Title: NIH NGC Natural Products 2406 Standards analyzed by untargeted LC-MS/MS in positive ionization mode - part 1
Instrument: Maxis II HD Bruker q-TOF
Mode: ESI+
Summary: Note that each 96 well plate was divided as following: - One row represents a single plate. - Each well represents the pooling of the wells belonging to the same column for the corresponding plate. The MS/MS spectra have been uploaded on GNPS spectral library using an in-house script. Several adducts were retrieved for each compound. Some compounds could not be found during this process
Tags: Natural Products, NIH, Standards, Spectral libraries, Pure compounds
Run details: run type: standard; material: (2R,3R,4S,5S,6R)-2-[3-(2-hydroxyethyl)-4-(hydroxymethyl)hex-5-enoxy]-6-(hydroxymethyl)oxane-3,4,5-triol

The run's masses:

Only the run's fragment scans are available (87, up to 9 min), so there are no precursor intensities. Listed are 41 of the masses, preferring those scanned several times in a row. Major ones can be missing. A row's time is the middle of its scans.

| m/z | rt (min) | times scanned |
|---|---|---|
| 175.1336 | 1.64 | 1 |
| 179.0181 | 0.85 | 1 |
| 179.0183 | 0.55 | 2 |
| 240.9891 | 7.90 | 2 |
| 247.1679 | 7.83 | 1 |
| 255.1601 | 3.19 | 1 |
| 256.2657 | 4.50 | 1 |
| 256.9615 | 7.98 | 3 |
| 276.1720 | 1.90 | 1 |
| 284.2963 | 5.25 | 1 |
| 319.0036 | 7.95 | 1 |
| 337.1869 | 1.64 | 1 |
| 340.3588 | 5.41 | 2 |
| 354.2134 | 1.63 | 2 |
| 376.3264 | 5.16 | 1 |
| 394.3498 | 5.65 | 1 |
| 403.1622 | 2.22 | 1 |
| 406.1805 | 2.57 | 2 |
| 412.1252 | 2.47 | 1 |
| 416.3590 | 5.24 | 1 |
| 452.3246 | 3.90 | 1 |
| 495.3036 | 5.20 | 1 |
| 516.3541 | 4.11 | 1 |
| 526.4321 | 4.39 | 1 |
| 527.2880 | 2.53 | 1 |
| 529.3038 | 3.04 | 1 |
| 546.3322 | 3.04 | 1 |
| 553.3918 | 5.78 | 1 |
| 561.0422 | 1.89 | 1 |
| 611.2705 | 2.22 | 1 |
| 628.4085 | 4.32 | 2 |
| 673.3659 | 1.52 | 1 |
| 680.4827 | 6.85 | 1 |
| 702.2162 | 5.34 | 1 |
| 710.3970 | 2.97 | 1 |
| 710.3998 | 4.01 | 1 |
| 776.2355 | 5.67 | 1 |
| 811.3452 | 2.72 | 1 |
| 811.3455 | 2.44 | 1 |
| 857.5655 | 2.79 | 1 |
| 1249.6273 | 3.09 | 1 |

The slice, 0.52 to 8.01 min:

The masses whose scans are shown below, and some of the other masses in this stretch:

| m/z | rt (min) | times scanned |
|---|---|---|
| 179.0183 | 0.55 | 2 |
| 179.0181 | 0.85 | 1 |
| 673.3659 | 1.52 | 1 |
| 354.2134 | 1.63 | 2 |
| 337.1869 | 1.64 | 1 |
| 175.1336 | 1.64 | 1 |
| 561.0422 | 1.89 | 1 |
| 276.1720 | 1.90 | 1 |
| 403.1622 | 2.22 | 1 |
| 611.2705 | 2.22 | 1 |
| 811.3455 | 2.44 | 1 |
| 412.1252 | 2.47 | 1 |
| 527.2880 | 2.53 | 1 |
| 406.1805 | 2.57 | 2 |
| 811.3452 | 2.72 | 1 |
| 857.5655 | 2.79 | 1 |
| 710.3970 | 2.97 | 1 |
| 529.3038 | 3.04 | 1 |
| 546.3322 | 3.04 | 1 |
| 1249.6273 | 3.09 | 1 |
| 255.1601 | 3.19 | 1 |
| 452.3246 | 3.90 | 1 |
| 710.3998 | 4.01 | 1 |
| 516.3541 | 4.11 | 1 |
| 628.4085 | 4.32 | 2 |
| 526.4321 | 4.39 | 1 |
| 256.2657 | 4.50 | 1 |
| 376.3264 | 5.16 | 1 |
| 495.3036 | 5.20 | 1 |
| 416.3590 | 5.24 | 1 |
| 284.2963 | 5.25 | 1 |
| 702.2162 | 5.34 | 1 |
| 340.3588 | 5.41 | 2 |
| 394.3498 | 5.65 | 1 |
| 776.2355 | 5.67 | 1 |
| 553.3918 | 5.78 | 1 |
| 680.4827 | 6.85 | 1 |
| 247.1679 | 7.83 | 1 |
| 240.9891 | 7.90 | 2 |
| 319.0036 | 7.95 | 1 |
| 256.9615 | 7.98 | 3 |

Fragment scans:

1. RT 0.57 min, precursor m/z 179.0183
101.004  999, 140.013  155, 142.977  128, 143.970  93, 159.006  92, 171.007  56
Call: Ion formula probably C4H12NaO2S2+. A better scan would help confirm this.
Peak assignments: 101.004 C2H6NaOS+ (loss of C2H6OS)

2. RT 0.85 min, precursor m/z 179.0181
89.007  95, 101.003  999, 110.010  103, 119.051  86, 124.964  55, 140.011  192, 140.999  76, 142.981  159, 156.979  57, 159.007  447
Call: Ion formula probably C4H12NaO2S2+.
Peak assignments: 101.003 C2H6NaOS+ (loss of C2H6OS); 89.007 C3H5OS+

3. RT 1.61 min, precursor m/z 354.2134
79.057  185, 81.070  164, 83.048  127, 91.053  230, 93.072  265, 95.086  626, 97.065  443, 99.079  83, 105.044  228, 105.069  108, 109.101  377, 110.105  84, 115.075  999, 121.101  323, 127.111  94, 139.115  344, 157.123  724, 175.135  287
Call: Ion formula probably C15H32NO8+.
Peak assignments: 157.123 C9H17O2+; 127.111 C8H15O+; 121.101 C9H13+; 115.075 C6H11O2+; 109.101 C8H13+; 105.069 C8H9+; 99.079 C6H11O+; 97.065 C6H9O+; 95.086 C7H11+; 91.053 C7H7+; 83.048 C5H7O+; 81.070 C6H9+

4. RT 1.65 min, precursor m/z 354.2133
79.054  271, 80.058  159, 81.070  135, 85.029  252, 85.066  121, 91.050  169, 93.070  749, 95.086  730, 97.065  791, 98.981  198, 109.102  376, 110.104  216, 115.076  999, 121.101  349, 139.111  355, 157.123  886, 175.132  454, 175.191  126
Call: [M+NH4]+ of C15H28O8; a weak lead is C=CC(CO)C(CCO)CCOC1OC(CO)C(O)C(O)C1O or something close to it.
Peak assignments: 175.132 C9H19O3+; 157.123 C9H17O2+; 139.111 C9H15O+; 121.101 C9H13+; 115.076 C6H11O2+; 109.102 C8H13+; 97.065 C6H9O+; 95.086 C7H11+; 93.070 C7H9+; 85.066 C5H9O+; 85.029 C4H5O2+; 81.070 C6H9+; 79.054 C6H7+

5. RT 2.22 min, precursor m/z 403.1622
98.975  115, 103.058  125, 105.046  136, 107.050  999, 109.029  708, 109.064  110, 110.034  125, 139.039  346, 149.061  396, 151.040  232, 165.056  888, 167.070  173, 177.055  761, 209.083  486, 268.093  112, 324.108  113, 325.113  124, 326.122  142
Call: Ion C18H27O10+, likely [M+H]+ of C18H26O10; structure open.
Peak assignments: 325.113 C12H21O10+ (loss of C6H6); 209.083 C11H13O4+; 177.055 C10H9O3+; 167.070 C9H11O3+; 165.056 C9H9O3+; 151.040 C8H7O3+; 149.061 C9H9O2+; 139.039 C7H7O3+; 109.064 C7H9O+; 109.029 C6H5O2+; 107.050 C7H7O+

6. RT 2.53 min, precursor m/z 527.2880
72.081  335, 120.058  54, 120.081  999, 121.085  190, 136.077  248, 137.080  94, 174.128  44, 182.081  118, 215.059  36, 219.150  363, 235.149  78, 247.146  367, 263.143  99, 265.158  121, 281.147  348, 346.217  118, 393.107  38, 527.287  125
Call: [M+H]+ of C28H38N4O6; a weak lead is Val-Phe-Val-Tyr, CC(C)C(N)C(=O)NC(Cc1ccccc1)C(=O)NC(C(=O)NC(Cc1ccc(O)cc1)C(=O)O)C(C)C or something close to it.
Peak assignments: 527.287 C28H39N4O6+ precursor; 346.217 C24H28NO+; 263.143 C19H19O+; 235.149 C18H19+; 219.150 C13H19N2O+; 182.081 C9H12NO3+; 174.128 C12H16N+; 136.077 C8H10NO+; 120.081 C8H10N+; 72.081 C4H10N+

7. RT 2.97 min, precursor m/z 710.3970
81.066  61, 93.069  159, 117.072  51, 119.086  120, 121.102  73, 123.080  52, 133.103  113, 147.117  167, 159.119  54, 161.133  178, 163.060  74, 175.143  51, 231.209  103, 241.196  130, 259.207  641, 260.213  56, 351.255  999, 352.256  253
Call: Ion C33H60NO15+, likely [M+NH4]+ of C33H56O15; structure open.
Peak assignments: 351.255 C21H35O4+; 259.207 C18H27O+; 241.196 C18H25+; 231.209 C17H27+; 163.060 C6H11O5+; 161.133 C12H17+; 159.119 C12H15+; 147.117 C11H15+; 133.103 C10H13+; 123.080 C8H11O+; 121.102 C9H13+; 119.086 C9H11+; 117.072 C9H9+; 93.069 C7H9+

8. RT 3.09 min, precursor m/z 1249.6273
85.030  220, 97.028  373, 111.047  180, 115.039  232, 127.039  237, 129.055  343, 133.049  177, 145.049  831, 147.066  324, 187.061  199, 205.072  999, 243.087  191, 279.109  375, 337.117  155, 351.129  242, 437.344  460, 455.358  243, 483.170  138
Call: Ion formula probably C60H97O27+. Likely class: Prenol lipids.
Peak assignments: 351.129 C14H23O10+; 337.117 C13H21O10+; 279.109 C11H19O8+; 243.087 C11H15O6+; 205.072 C8H13O6+; 187.061 C8H11O5+; 147.066 C6H11O4+; 145.049 C6H9O4+; 133.049 C5H9O4+; 129.055 C6H9O3+; 127.039 C6H7O3+; 115.039 C5H7O3+; 97.028 C5H5O2+; 85.030 C4H5O2+

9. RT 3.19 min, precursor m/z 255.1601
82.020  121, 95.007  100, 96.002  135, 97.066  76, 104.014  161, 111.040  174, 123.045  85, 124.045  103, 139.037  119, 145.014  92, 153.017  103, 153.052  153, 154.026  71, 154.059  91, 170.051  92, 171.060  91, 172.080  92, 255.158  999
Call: The ion is C14H23O4+. A better scan would help confirm this. Some main peaks are unassigned, so the spectrum may be mixed.

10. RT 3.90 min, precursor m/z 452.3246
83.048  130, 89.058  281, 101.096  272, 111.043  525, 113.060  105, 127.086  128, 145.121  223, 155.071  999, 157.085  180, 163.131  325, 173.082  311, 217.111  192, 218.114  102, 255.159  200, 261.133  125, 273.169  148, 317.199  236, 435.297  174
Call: [M+NH4]+ of C22H42O8; a weak lead is Bis[2-(2-butoxyethoxy)ethyl] hexandioate, CCCCOCCOCCOC(=O)CCCCC(=O)OCCOCCOCCCC or something close to it.
Peak assignments: 435.297 C22H43O8+ (loss of NH3); 173.082 C8H13O4+; 163.131 C8H19O3+; 157.085 C8H13O3+; 155.071 C8H11O3+; 145.121 C8H17O2+; 113.060 C6H9O2+; 111.043 C6H7O2+; 101.096 C6H13O+; 89.058 C4H9O2+; 83.048 C5H7O+
Possible structures for C22H42O8 [M+NH4]+ (probability): Bis[2-(2-butoxyethoxy)ethyl] hexandioate, CCCCOCCOCCOC(=O)CCCCC(=O)OCCOCCOCCCC: 34%; none of these: 66%

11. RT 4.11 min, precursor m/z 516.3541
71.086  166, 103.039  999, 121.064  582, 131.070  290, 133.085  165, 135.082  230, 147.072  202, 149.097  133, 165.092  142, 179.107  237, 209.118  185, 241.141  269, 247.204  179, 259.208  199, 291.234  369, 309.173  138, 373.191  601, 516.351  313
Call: [M+NH4]+ of C27H46O8; best candidate, uncertain: CCCCCCCCCc1ccc(OCCOCCOCCOCCOCCOCC(=O)O)cc1.
Peak assignments: 516.351 C27H50NO8+ precursor; 291.234 C19H31O2+; 259.208 C18H27O+; 247.204 C17H27O+; 241.141 C13H21O4+; 209.118 C12H17O3+; 179.107 C11H15O2+; 165.092 C10H13O2+; 149.097 C10H13O+; 135.082 C9H11O+; 131.070 C6H11O3+; 121.064 C8H9O+; 103.039 C4H7O3+; 71.086 C5H11+
Possible structures for C27H46O8 [M+NH4]+ (probability): CCCCCCCCCc1ccc(OCCOCCOCCOCCOCCOCC(=O)O)cc1: 61%; CCC(C)CCC(CC)c1ccc(OCCOCCOCCOCCOCCOCC(=O)O)cc1: 4%; none of these: 35%

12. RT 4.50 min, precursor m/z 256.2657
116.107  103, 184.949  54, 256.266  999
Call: Ion formula probably C16H34NO+. A better scan would help confirm this.
Peak assignments: 256.266 C16H34NO+ precursor; 116.107 C6H14NO+
Possible structures for C16H33NO [M+H]+ (probability): N-(3-methylbutyl)undecanamide, CCCCCCCCCCC(=O)NCCC(C)C: 24%; none of these: 76%

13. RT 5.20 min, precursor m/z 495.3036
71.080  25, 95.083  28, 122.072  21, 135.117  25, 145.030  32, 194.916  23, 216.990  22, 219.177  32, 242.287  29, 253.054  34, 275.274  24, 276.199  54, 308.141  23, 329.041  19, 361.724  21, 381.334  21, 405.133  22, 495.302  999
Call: Ion formula probably C29H45NaO3P+. This ion alone may not settle the call.

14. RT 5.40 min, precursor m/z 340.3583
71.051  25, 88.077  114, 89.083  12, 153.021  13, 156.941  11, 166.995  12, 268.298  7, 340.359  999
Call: Ion C22H46NO+, likely [M+H]+ of C22H45NO; structure open. A better scan would help confirm this.
Peak assignments: 340.359 C22H46NO+ precursor; 268.298 C18H38N+ (loss of C4H8O); 88.077 C4H10NO+; 71.051 C4H7O+
Possible structures for C22H45NO [M+H]+ (probability): N-octadecylbutanamide, CCCCCCCCCCCCCCCCCCNC(=O)CCC: 38%; 2-methyl-N-octadecylpropanamide, CCCCCCCCCCCCCCCCCCNC(=O)C(C)C: 4%; none of these: 58%

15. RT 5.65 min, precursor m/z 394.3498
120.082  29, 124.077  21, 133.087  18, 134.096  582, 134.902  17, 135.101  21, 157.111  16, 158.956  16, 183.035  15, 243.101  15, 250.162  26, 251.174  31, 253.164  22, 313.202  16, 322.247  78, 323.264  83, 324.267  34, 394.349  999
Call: [M+H]+ of C28H43N; best candidate, uncertain: DODPA, CC(C)(C)CC(C)(C)c1ccc(Nc2ccc(C(C)(C)CC(C)(C)C)cc2)cc1. A better scan would help confirm this.
Peak assignments: 394.349 C28H44N+ precursor; 134.096 C9H12N+; 120.082 C8H10N+
Possible structures for C28H43N [M+H]+ (probability): DODPA, CC(C)(C)CC(C)(C)c1ccc(Nc2ccc(C(C)(C)CC(C)(C)C)cc2)cc1: 50%; CCC(C)(C)C(C)(C)c1ccc(Nc2ccc(C(C)(C)C(C)(C)CC)cc2)cc1: 4%; CCCCCC(C)(C)c1ccc(Nc2ccc(C(C)(C)CCCCC)cc2)cc1: 3%; none of these: 43%

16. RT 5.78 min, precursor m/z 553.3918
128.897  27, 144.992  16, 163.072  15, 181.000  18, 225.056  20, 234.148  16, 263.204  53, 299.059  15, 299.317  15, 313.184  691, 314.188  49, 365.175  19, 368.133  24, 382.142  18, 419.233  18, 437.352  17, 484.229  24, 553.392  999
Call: Ion formula probably C30H58NaO5S+.
Peak assignments: 553.392 C30H58NaO5S+ precursor; 263.204 C14H31O2S+
Possible structures for C30H58O5S [M+Na]+ (probability): Didodecyl 3,3'-sulphinylbispropionate, CCCCCCCCCCCCOC(=O)CC[S+]([O-])CCC(=O)OCCCCCCCCCCCC: 35%; none of these: 65%

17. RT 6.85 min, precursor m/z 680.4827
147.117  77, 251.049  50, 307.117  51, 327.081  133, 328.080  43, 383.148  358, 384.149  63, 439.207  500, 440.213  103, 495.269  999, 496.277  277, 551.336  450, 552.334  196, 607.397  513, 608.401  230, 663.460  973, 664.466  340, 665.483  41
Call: Likely Tris(2,4-di-tert-butylphenyl)phosphate, CC(C)(C)c1ccc(OP(=O)(Oc2ccc(C(C)(C)C)cc2C(C)(C)C)Oc2ccc(C(C)(C)C)cc2C(C)(C)C)c(C(C)(C)C)c1 (C42H63O4P, [M+NH4]+). Likely class: Organic phosphoric acids and derivatives.
Peak assignments: 663.460 C42H64O4P+ (loss of NH3); 607.397 C38H56O4P+ (loss of C4H11N); 495.269 C30H40O4P+; 439.207 C26H32O4P+; 147.117 C11H15+
Possible structures for C42H63O4P [M+NH4]+ (probability): Tris(2,4-di-tert-butylphenyl)phosphate, CC(C)(C)c1ccc(OP(=O)(Oc2ccc(C(C)(C)C)cc2C(C)(C)C)Oc2ccc(C(C)(C)C)cc2C(C)(C)C)c(C(C)(C)C)c1: 83%; none of these: 17%

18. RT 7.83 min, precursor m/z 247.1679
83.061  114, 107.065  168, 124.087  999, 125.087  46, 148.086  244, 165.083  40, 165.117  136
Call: Ion formula probably C12H19N6+.
Peak assignments: 148.086 C8H10N3+ (loss of C4H9N3); 124.087 C6H10N3+; 83.061 C4H7N2+

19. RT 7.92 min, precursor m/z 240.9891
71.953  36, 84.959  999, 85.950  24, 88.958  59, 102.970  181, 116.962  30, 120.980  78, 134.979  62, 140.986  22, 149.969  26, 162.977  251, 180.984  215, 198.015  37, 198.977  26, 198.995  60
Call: Likely inorganic or metal-containing ion.

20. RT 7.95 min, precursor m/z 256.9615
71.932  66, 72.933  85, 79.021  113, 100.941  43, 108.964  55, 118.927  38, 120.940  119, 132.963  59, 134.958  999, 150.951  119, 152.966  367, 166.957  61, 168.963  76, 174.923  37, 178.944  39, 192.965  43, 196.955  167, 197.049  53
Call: Likely inorganic or metal-containing ion. A better scan would help confirm this.

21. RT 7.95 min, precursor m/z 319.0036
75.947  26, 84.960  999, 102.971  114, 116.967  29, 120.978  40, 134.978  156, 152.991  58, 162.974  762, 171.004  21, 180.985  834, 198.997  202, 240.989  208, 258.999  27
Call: Likely inorganic or metal-containing ion.

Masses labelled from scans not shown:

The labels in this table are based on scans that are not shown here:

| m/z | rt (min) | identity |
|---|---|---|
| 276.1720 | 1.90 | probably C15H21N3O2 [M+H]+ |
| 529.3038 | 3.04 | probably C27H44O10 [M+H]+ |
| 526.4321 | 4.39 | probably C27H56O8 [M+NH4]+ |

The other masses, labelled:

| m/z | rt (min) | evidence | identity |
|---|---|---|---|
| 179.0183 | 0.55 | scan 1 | tentatively C4H12NaO2S2+ |
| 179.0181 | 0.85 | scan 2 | tentatively C4H12NaO2S2+ |
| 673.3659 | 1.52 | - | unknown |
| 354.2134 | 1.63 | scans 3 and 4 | tentatively C=CC(CO)C(CCO)CCOC1OC(CO)C(O)C(O)C1O or an isomer, C15H28O8 [M+NH4]+ |
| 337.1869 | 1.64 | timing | probably [M+H]+ of the molecule that gives 354.2134 (tentatively C=CC(CO)C(CCO)CCOC1OC(CO)C(O)C(O)C1O or an isomer) |
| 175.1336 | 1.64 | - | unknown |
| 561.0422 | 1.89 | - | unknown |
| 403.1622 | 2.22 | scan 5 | probably C18H26O10 [M+H]+ |
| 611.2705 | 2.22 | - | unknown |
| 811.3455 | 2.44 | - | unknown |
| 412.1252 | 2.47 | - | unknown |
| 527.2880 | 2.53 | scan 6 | tentatively Val-Phe-Val-Tyr or an isomer, C28H38N4O6 [M+H]+ |
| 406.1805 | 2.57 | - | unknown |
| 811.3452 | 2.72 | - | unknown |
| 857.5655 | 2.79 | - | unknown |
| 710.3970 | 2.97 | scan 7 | probably C33H56O15 [M+NH4]+ |
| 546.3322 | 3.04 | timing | probably [M+NH4]+ of the molecule that gives 529.3038 (C27H44O10) |
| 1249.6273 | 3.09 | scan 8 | tentatively C60H97O27+ |
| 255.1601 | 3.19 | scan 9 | probably C14H23O4+ (the spectrum may be mixed) |
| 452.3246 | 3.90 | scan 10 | tentatively Bis[2-(2-butoxyethoxy)ethyl] hexandioate or an isomer, C22H42O8 [M+NH4]+, usually a lab contaminant |
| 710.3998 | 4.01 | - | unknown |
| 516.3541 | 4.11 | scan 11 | tentatively CCCCCCCCCc1ccc(OCCOCCOCCOCCOCCOCC(=O)O)cc1, C27H46O8 [M+NH4]+, usually a lab contaminant |
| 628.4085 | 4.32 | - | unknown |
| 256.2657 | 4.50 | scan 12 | tentatively C16H34NO+ |
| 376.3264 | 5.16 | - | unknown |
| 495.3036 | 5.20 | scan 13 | tentatively C29H45NaO3P+ |
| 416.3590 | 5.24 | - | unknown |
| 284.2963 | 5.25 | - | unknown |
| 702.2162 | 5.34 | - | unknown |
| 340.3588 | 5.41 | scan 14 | probably C22H45NO [M+H]+ |
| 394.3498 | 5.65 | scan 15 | tentatively DODPA, C28H43N [M+H]+, usually a lab contaminant |
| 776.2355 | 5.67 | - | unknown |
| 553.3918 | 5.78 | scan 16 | tentatively C30H58NaO5S+ |
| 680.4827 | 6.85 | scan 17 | likely Tris(2,4-di-tert-butylphenyl)phosphate, C42H63O4P [M+NH4]+, usually a lab contaminant |
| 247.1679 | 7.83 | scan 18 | tentatively C12H19N6+ |
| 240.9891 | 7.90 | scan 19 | probably an inorganic or metal-containing ion |
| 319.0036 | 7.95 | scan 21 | probably an inorganic or metal-containing ion |
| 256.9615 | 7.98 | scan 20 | probably an inorganic or metal-containing ion |

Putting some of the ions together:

- At 1.63 min, 2 masses probably come from one molecule, tentatively C=CC(CO)C(CCO)CCOC1OC(CO)C(O)C(O)C1O or an isomer (C15H28O8): 354.2134 [M+NH4]+ and 337.1869 [M+H]+.
- At 3.04 min, 2 masses probably come from one molecule, C27H44O10: 529.3038 [M+H]+ and 546.3322 [M+NH4]+.